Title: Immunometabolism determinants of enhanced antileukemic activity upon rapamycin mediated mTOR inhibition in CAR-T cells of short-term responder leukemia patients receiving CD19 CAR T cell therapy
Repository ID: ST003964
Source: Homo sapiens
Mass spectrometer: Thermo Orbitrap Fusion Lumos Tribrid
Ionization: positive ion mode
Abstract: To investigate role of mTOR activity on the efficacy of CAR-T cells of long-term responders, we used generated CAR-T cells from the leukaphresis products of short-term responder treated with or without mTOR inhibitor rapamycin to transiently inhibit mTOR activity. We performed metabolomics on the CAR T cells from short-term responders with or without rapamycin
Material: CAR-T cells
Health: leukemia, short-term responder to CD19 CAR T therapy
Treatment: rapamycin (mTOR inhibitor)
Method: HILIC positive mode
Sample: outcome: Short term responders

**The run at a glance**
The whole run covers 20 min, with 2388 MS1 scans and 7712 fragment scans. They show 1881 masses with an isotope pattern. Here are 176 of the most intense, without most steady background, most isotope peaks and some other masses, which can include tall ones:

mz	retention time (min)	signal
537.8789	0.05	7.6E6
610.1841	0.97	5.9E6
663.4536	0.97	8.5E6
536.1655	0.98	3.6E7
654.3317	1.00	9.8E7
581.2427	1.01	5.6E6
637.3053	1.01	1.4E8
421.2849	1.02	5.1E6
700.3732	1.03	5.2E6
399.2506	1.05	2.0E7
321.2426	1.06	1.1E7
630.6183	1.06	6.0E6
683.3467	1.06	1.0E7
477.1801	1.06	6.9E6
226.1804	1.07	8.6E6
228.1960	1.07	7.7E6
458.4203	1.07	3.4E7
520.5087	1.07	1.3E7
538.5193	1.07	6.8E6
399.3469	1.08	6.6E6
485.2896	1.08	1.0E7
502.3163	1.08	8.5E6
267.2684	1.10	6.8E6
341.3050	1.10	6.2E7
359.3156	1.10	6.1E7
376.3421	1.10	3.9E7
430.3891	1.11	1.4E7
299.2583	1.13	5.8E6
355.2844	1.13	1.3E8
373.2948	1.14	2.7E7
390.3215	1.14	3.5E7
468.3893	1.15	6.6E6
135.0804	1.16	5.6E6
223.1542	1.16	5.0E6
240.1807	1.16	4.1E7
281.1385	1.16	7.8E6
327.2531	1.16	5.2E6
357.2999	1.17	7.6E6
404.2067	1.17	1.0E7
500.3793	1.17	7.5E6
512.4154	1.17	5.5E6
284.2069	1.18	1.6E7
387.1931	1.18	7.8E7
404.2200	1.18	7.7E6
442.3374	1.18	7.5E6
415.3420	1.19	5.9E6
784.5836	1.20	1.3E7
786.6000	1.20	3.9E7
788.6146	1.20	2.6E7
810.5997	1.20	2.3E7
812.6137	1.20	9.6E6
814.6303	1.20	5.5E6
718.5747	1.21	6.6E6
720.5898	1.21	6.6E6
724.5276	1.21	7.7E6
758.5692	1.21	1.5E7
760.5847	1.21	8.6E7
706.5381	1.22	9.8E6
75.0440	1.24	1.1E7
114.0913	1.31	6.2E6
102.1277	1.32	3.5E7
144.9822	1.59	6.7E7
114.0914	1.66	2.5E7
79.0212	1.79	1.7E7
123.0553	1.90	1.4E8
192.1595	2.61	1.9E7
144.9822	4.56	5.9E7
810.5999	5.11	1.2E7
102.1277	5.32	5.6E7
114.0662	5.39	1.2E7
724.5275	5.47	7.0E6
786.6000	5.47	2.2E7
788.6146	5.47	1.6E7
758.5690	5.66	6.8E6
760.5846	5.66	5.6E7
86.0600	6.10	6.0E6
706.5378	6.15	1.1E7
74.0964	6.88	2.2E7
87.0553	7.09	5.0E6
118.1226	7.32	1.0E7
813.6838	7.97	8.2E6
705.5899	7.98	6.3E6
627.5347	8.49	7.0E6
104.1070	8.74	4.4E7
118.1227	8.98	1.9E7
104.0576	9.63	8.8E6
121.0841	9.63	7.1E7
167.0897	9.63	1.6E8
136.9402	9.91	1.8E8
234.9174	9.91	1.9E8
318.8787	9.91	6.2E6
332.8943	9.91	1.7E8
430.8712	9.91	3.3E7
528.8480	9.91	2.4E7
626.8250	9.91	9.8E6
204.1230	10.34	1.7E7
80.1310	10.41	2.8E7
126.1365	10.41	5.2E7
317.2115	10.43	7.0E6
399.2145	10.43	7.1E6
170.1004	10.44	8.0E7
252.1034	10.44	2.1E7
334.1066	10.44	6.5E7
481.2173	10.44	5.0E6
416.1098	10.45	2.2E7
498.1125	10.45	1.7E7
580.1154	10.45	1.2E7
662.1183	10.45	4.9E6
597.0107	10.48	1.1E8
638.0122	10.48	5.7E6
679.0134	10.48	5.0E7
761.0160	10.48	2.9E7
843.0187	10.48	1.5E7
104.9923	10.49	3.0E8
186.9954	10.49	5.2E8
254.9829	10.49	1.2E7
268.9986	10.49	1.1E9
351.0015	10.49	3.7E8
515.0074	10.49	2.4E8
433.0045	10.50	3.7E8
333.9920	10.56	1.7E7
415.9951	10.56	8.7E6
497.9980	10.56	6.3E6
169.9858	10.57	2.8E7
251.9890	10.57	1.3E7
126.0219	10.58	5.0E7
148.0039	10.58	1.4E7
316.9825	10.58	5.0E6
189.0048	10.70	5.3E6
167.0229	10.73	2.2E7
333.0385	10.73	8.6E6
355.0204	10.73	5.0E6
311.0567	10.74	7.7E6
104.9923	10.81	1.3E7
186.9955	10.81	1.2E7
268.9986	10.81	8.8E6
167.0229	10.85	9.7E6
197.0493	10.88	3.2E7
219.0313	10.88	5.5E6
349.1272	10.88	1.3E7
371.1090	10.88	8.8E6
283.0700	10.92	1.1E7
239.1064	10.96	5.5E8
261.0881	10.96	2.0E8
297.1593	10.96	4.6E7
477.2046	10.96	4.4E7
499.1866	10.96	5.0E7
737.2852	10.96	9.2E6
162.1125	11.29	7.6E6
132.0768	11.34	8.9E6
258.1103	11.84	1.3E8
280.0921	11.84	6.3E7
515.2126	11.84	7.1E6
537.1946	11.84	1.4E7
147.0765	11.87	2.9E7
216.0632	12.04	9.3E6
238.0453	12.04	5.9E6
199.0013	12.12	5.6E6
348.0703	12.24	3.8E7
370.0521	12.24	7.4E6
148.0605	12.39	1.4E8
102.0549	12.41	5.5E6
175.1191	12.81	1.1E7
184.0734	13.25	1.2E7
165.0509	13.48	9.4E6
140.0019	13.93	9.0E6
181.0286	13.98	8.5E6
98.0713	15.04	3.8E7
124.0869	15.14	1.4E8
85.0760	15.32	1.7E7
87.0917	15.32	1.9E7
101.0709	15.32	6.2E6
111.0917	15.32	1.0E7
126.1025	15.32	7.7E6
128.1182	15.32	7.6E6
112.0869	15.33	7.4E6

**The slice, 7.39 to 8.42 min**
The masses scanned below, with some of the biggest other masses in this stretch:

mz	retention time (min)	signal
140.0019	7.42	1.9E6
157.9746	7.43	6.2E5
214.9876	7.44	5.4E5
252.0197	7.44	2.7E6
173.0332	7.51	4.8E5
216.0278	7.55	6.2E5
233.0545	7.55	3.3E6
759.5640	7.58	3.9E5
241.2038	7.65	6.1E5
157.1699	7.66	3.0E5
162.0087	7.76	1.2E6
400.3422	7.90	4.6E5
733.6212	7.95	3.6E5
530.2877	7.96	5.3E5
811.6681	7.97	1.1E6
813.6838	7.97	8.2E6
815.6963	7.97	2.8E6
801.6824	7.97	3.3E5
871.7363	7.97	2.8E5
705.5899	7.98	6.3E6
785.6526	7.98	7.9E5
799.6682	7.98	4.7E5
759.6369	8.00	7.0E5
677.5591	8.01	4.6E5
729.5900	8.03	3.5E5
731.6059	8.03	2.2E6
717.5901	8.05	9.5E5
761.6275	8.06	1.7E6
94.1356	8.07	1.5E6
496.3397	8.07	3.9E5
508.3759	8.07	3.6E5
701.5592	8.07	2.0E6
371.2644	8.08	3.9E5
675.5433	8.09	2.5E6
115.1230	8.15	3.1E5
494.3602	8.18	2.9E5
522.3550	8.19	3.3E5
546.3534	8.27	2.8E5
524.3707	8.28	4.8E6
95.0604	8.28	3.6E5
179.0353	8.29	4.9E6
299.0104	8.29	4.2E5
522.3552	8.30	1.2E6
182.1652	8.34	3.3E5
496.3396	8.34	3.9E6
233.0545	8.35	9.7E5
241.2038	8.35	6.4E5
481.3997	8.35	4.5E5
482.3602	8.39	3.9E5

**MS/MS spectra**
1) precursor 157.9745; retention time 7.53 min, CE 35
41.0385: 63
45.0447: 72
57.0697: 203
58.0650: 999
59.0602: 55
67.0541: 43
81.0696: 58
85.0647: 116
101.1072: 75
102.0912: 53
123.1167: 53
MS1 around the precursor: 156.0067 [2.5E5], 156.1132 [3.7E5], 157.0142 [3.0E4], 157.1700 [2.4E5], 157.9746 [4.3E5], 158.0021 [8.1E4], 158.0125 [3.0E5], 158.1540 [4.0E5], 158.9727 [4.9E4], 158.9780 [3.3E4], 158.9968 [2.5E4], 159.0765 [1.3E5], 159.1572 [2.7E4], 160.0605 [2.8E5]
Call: No confident formula. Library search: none. The spectrum may be mixed.

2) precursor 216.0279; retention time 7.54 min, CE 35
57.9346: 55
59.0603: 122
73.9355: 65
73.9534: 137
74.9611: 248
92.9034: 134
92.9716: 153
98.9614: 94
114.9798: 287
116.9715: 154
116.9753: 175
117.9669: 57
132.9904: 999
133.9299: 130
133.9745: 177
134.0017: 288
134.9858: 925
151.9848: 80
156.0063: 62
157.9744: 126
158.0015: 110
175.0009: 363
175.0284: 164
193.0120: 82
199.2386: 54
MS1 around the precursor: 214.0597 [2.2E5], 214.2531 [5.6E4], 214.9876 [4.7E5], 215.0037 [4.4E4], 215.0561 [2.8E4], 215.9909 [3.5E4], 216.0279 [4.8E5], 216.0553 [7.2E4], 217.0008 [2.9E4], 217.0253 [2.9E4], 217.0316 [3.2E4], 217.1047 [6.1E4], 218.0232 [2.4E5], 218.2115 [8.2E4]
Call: Likely inorganic or metal-containing ion.

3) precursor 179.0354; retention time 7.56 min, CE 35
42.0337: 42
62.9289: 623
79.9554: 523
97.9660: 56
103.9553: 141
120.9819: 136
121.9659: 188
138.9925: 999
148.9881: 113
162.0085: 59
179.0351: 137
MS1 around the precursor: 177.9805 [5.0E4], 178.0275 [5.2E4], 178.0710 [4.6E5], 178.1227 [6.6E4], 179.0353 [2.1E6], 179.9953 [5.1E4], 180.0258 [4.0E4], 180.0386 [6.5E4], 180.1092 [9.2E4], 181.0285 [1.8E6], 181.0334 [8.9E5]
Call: Likely inorganic or metal-containing ion. This scan alone may not settle the call.

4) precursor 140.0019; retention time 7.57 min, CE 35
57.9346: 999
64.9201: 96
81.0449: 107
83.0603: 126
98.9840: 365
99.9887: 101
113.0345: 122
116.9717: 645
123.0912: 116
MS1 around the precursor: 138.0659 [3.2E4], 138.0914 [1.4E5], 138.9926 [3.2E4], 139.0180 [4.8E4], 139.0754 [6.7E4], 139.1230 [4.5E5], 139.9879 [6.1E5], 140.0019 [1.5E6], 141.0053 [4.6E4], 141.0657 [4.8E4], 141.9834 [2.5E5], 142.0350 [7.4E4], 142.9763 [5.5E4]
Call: Likely inorganic or metal-containing ion.

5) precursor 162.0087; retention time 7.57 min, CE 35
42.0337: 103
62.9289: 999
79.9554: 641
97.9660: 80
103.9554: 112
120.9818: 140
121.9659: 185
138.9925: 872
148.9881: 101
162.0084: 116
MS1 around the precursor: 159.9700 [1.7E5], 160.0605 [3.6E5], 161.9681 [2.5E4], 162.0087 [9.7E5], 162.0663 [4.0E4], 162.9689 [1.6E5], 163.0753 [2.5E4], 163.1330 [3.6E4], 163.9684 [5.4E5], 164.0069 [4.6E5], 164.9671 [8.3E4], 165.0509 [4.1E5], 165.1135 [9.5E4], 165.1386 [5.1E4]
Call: Likely inorganic or metal-containing ion.

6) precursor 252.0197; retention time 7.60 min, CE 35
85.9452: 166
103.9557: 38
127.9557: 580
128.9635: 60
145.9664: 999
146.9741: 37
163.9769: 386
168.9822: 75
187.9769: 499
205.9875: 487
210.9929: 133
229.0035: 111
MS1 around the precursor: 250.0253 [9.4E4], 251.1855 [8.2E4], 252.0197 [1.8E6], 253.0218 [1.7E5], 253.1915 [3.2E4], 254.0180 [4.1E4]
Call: Likely inorganic or metal-containing ion.

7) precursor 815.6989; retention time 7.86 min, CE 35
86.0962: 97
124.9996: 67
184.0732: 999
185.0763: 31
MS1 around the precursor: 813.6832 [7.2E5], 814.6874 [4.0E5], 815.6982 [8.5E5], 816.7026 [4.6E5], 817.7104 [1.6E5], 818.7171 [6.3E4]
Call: sphingomyelin; SM 42:1;O2; C47H95N2O6P; [M+H]+.
Assigned peaks:
- 184.0732 C5H15NO4P+
- 124.9996 C2H6O4P+
- 86.0962 C5H12N+

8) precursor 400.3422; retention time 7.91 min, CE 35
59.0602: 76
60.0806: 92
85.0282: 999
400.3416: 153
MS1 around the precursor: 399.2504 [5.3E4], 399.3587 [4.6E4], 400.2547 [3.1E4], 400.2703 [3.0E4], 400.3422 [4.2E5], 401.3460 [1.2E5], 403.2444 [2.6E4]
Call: Ion formula C23H46NO4+; adduct and structure open. Likely class: Fatty Acyls.
Assigned peaks:
- 400.3416 C23H46NO4+ (precursor)
- 85.0282 C4H5O2+
- 60.0806 C3H10N+

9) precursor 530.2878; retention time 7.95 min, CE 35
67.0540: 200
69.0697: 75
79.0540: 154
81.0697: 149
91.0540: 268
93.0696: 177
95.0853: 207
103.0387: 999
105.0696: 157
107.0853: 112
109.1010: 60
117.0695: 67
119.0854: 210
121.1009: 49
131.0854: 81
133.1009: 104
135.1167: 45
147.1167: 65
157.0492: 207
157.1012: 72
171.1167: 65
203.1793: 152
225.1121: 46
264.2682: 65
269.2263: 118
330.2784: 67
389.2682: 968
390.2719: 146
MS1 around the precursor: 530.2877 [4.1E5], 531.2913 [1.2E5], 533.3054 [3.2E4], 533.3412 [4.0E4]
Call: Ion formula C26H45NO8P+; adduct and structure open. Likely class: Glycerophospholipids.
Assigned peaks:
- 389.2682 C24H37O4+
- 330.2784 C22H36NO+
- 269.2263 C20H29+
- 264.2682 C18H34N+
- 225.1121 C12H17O4+
- 203.1793 C15H23+
- 171.1167 C13H15+
- 157.1012 C12H13+
- 157.0492 C7H9O4+
- 147.1167 C11H15+
- 135.1167 C10H15+
- 133.1009 C10H13+
- 131.0854 C10H11+
- 121.1009 C9H13+
- 119.0854 C9H11+
- 117.0695 C9H9+
- 109.1010 C8H13+
- 107.0853 C8H11+
- 105.0696 C8H9+
- 103.0387 C4H7O3+
- 95.0853 C7H11+
- 93.0696 C7H9+
- 91.0540 C7H7+
- 81.0697 C6H9+
- 79.0540 C6H7+
- 69.0697 C5H9+
- 67.0540 C5H7+

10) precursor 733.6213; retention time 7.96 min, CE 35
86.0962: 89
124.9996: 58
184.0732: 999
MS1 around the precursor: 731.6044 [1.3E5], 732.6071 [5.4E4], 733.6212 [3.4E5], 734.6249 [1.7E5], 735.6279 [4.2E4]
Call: SM 36:0;O2, C41H85N2O6P, [M+H]+; sphingomyelin by its class-specific fragments.
Assigned peaks:
- 184.0732 C5H15NO4P+
- 124.9996 C2H6O4P+
- 86.0962 C5H12N+

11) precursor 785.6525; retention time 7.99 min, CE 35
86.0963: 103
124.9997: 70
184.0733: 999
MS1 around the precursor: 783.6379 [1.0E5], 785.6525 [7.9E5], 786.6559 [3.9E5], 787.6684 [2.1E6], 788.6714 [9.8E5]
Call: Lipid: SM 40:2;O2 (C45H89N2O6P, [M+H]+).
Assigned peaks:
- 184.0733 C5H15NO4P+
- 124.9997 C2H6O4P+
- 86.0963 C5H12N+

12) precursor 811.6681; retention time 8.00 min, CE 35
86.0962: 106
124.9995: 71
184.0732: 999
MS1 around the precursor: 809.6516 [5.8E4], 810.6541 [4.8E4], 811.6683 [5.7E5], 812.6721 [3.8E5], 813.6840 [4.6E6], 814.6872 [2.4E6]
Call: sphingomyelin; SM 42:3;O2; C47H91N2O6P; [M+H]+.
Assigned peaks:
- 184.0732 C5H15NO4P+
- 124.9995 C2H6O4P+
- 86.0962 C5H12N+

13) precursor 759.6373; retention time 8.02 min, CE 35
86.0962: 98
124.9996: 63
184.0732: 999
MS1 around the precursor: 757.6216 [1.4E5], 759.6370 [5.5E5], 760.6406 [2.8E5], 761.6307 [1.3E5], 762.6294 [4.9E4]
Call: Lipid: SM 38:1;O2 (C43H87N2O6P, [M+H]+).
Assigned peaks:
- 184.0732 C5H15NO4P+
- 124.9996 C2H6O4P+
- 86.0962 C5H12N+

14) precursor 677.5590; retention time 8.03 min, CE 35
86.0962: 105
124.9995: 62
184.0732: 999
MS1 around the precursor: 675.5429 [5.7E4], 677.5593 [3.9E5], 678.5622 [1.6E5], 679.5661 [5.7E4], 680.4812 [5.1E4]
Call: sphingomyelin; SM 32:0;O2; C37H77N2O6P; [M+H]+.
Assigned peaks:
- 184.0732 C5H15NO4P+
- 124.9995 C2H6O4P+
- 86.0962 C5H12N+

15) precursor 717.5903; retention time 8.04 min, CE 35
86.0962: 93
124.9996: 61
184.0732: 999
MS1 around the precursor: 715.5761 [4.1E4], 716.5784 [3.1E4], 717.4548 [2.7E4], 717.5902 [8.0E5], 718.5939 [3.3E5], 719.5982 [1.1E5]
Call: Lipid: SM 35:1;O2 (C40H81N2O6P, [M+H]+).
Assigned peaks:
- 184.0732 C5H15NO4P+
- 124.9996 C2H6O4P+
- 86.0962 C5H12N+

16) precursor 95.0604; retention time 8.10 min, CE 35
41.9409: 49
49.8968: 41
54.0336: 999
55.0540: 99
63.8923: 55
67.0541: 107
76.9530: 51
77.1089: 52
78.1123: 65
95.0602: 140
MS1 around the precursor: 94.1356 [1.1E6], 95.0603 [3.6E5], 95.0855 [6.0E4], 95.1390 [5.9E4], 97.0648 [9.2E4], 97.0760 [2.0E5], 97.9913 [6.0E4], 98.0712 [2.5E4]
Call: Ion formula C5H7N2+; adduct and structure open. May be an in-source fragment.
Assigned peaks:
- 95.0602 C5H7N2+ (precursor)
- 55.0540 C4H7+
- 54.0336 C3H4N+

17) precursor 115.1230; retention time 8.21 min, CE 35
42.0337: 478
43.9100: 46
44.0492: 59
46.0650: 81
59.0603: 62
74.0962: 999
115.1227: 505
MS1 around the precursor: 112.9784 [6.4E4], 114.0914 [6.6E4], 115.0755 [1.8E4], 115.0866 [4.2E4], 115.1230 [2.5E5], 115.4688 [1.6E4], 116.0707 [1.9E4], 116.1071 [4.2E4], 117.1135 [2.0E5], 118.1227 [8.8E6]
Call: Ion formula C6H15N2+; adduct and structure open. Likely class: Organonitrogen compounds.
Assigned peaks:
- 115.1227 C6H15N2+ (precursor)
- 74.0962 C4H12N+
- 59.0603 C2H7N2+
- 46.0650 C2H8N+
- 44.0492 C2H6N+
- 42.0337 C2H4N+

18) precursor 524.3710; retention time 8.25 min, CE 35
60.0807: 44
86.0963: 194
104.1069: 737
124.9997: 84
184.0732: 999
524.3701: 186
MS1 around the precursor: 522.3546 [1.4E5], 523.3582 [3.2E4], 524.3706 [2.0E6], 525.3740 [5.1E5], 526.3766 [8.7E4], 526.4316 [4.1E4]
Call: Lipid: LPC 18:0 (C26H54NO7P, [M+H]+). Branching and the place of the chain on the backbone are not determined.
Assigned peaks:
- 524.3701 C26H55NO7P+ (precursor)
- 184.0732 C5H15NO4P+
- 124.9997 C2H6O4P+
- 104.1069 C5H14NO+
- 86.0963 C5H12N+
- 60.0807 C3H10N+

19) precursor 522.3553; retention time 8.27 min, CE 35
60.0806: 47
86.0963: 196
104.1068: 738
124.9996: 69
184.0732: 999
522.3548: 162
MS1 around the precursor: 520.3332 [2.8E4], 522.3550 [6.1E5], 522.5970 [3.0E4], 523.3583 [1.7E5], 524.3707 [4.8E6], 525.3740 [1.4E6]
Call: LPC 18:1, C26H52NO7P, [M+H]+; lysophosphatidylcholine by its class-specific fragments.
Assigned peaks:
- 522.3548 C26H53NO7P+ (precursor)
- 184.0732 C5H15NO4P+
- 124.9996 C2H6O4P+
- 104.1068 C5H14NO+
- 86.0963 C5H12N+
- 60.0806 C3H10N+

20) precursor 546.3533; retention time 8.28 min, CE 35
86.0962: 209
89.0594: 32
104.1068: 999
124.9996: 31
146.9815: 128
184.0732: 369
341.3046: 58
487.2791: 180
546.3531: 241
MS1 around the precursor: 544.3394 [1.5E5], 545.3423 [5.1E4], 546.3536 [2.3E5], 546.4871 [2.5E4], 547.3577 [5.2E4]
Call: Elutes with scan 18, and together they fit one molecule, C26H54NO7P, as [M+H]+ there and [M+Na]+ here. [M+Na]+ of C26H54NO7P. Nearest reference: LPC 18:0; the fit is partial. Belongs to lysophosphatidylcholine.
Assigned peaks:
- 546.3531 C26H54NNaO7P+ (precursor)
- 487.2791 C23H45NaO7P+
- 341.3046 C21H41O3+
- 146.9815 C2H5NaO4P+
- 104.1068 C5H14NO+
- 86.0962 C5H12N+

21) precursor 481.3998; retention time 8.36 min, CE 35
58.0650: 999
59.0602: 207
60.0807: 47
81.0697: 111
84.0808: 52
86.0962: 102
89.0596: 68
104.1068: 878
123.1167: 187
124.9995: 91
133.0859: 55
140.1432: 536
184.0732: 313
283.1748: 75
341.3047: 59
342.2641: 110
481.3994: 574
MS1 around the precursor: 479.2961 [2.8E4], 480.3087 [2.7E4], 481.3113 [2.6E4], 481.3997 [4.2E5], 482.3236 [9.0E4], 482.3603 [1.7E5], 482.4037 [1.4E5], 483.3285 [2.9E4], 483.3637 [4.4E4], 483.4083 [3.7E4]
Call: Level 4: C28H52N2O4 | [M+H]+.
Assigned peaks:
- 481.3994 C28H53N2O4+ (precursor)
- 342.2641 C19H36NO4+
- 341.3047 C21H41O3+
- 140.1432 C9H18N+
- 123.1167 C9H15+
- 104.1068 C5H14NO+
- 86.0962 C5H12N+
- 84.0808 C5H10N+
- 81.0697 C6H9+
- 60.0807 C3H10N+
- 59.0602 C2H7N2+
- 58.0650 C3H8N+

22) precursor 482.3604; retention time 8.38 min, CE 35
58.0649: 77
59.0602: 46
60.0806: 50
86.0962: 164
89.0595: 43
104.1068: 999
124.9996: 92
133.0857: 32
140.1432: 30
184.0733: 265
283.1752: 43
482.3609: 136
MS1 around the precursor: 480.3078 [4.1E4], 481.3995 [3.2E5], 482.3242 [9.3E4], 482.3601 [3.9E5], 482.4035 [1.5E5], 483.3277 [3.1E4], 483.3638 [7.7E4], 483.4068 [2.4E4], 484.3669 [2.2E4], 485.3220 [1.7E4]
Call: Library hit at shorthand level: LPC O-16:0 | C24H52NO6P | [M+H]+. Belongs to ether lysophosphatidylcholine.
Assigned peaks:
- 482.3609 C24H53NO6P+ (precursor)
- 184.0733 C5H15NO4P+
- 124.9996 C2H6O4P+
- 104.1068 C5H14NO+
- 86.0962 C5H12N+
- 60.0806 C3H10N+

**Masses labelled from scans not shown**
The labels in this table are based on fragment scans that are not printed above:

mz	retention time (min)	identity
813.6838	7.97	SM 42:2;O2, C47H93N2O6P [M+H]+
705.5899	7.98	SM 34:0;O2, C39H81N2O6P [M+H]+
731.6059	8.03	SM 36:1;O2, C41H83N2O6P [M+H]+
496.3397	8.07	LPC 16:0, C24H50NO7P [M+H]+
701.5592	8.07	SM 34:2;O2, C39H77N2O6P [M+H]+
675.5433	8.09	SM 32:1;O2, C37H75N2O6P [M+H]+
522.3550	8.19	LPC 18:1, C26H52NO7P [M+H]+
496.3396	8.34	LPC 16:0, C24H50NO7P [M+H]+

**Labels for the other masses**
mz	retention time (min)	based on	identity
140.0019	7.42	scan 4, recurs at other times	probably an inorganic or metal-containing ion (perhaps background, or a peak's tail)
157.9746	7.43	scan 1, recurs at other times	unknown (perhaps background, or a peak's tail)
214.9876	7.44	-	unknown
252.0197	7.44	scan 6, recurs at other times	probably an inorganic or metal-containing ion (perhaps background, or a peak's tail)
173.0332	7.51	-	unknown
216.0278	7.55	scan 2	probably an inorganic or metal-containing ion
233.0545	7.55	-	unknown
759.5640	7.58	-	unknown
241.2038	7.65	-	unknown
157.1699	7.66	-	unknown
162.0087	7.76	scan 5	probably an inorganic or metal-containing ion
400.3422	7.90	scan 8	C23H46NO4+
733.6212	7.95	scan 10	SM 36:0;O2, C41H85N2O6P [M+H]+
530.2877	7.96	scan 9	C26H45NO8P+
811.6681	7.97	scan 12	SM 42:3;O2, C47H91N2O6P [M+H]+
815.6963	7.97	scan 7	SM 42:1;O2, C47H95N2O6P [M+H]+
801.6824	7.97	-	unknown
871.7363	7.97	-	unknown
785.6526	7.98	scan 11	SM 40:2;O2, C45H89N2O6P [M+H]+
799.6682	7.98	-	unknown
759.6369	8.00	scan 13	SM 38:1;O2, C43H87N2O6P [M+H]+
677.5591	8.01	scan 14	SM 32:0;O2, C37H77N2O6P [M+H]+
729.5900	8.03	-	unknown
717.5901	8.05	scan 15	SM 35:1;O2, C40H81N2O6P [M+H]+
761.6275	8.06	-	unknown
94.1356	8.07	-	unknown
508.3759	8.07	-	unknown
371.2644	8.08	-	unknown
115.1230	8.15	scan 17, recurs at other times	C6H15N2+ (perhaps background, or a peak's tail)
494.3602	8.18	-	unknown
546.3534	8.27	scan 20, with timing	probably [M+Na]+ of the molecule that gives 524.3707 (LPC 18:0)
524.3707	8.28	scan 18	LPC 18:0, C26H54NO7P [M+H]+
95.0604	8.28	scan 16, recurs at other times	C5H7N2+ (perhaps background, or a peak's tail)
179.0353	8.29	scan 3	probably an inorganic or metal-containing ion
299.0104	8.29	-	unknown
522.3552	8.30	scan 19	LPC 18:1, C26H52NO7P [M+H]+
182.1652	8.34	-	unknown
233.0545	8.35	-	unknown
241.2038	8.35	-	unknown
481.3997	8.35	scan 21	probably C28H52N2O4 [M+H]+
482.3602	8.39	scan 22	putatively LPC O-16:0, C24H52NO6P [M+H]+

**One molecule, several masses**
- At 8.28 min, 2 masses probably come from one molecule, LPC 18:0 (C26H54NO7P): 524.3707 [M+H]+ and 546.3534 [M+Na]+.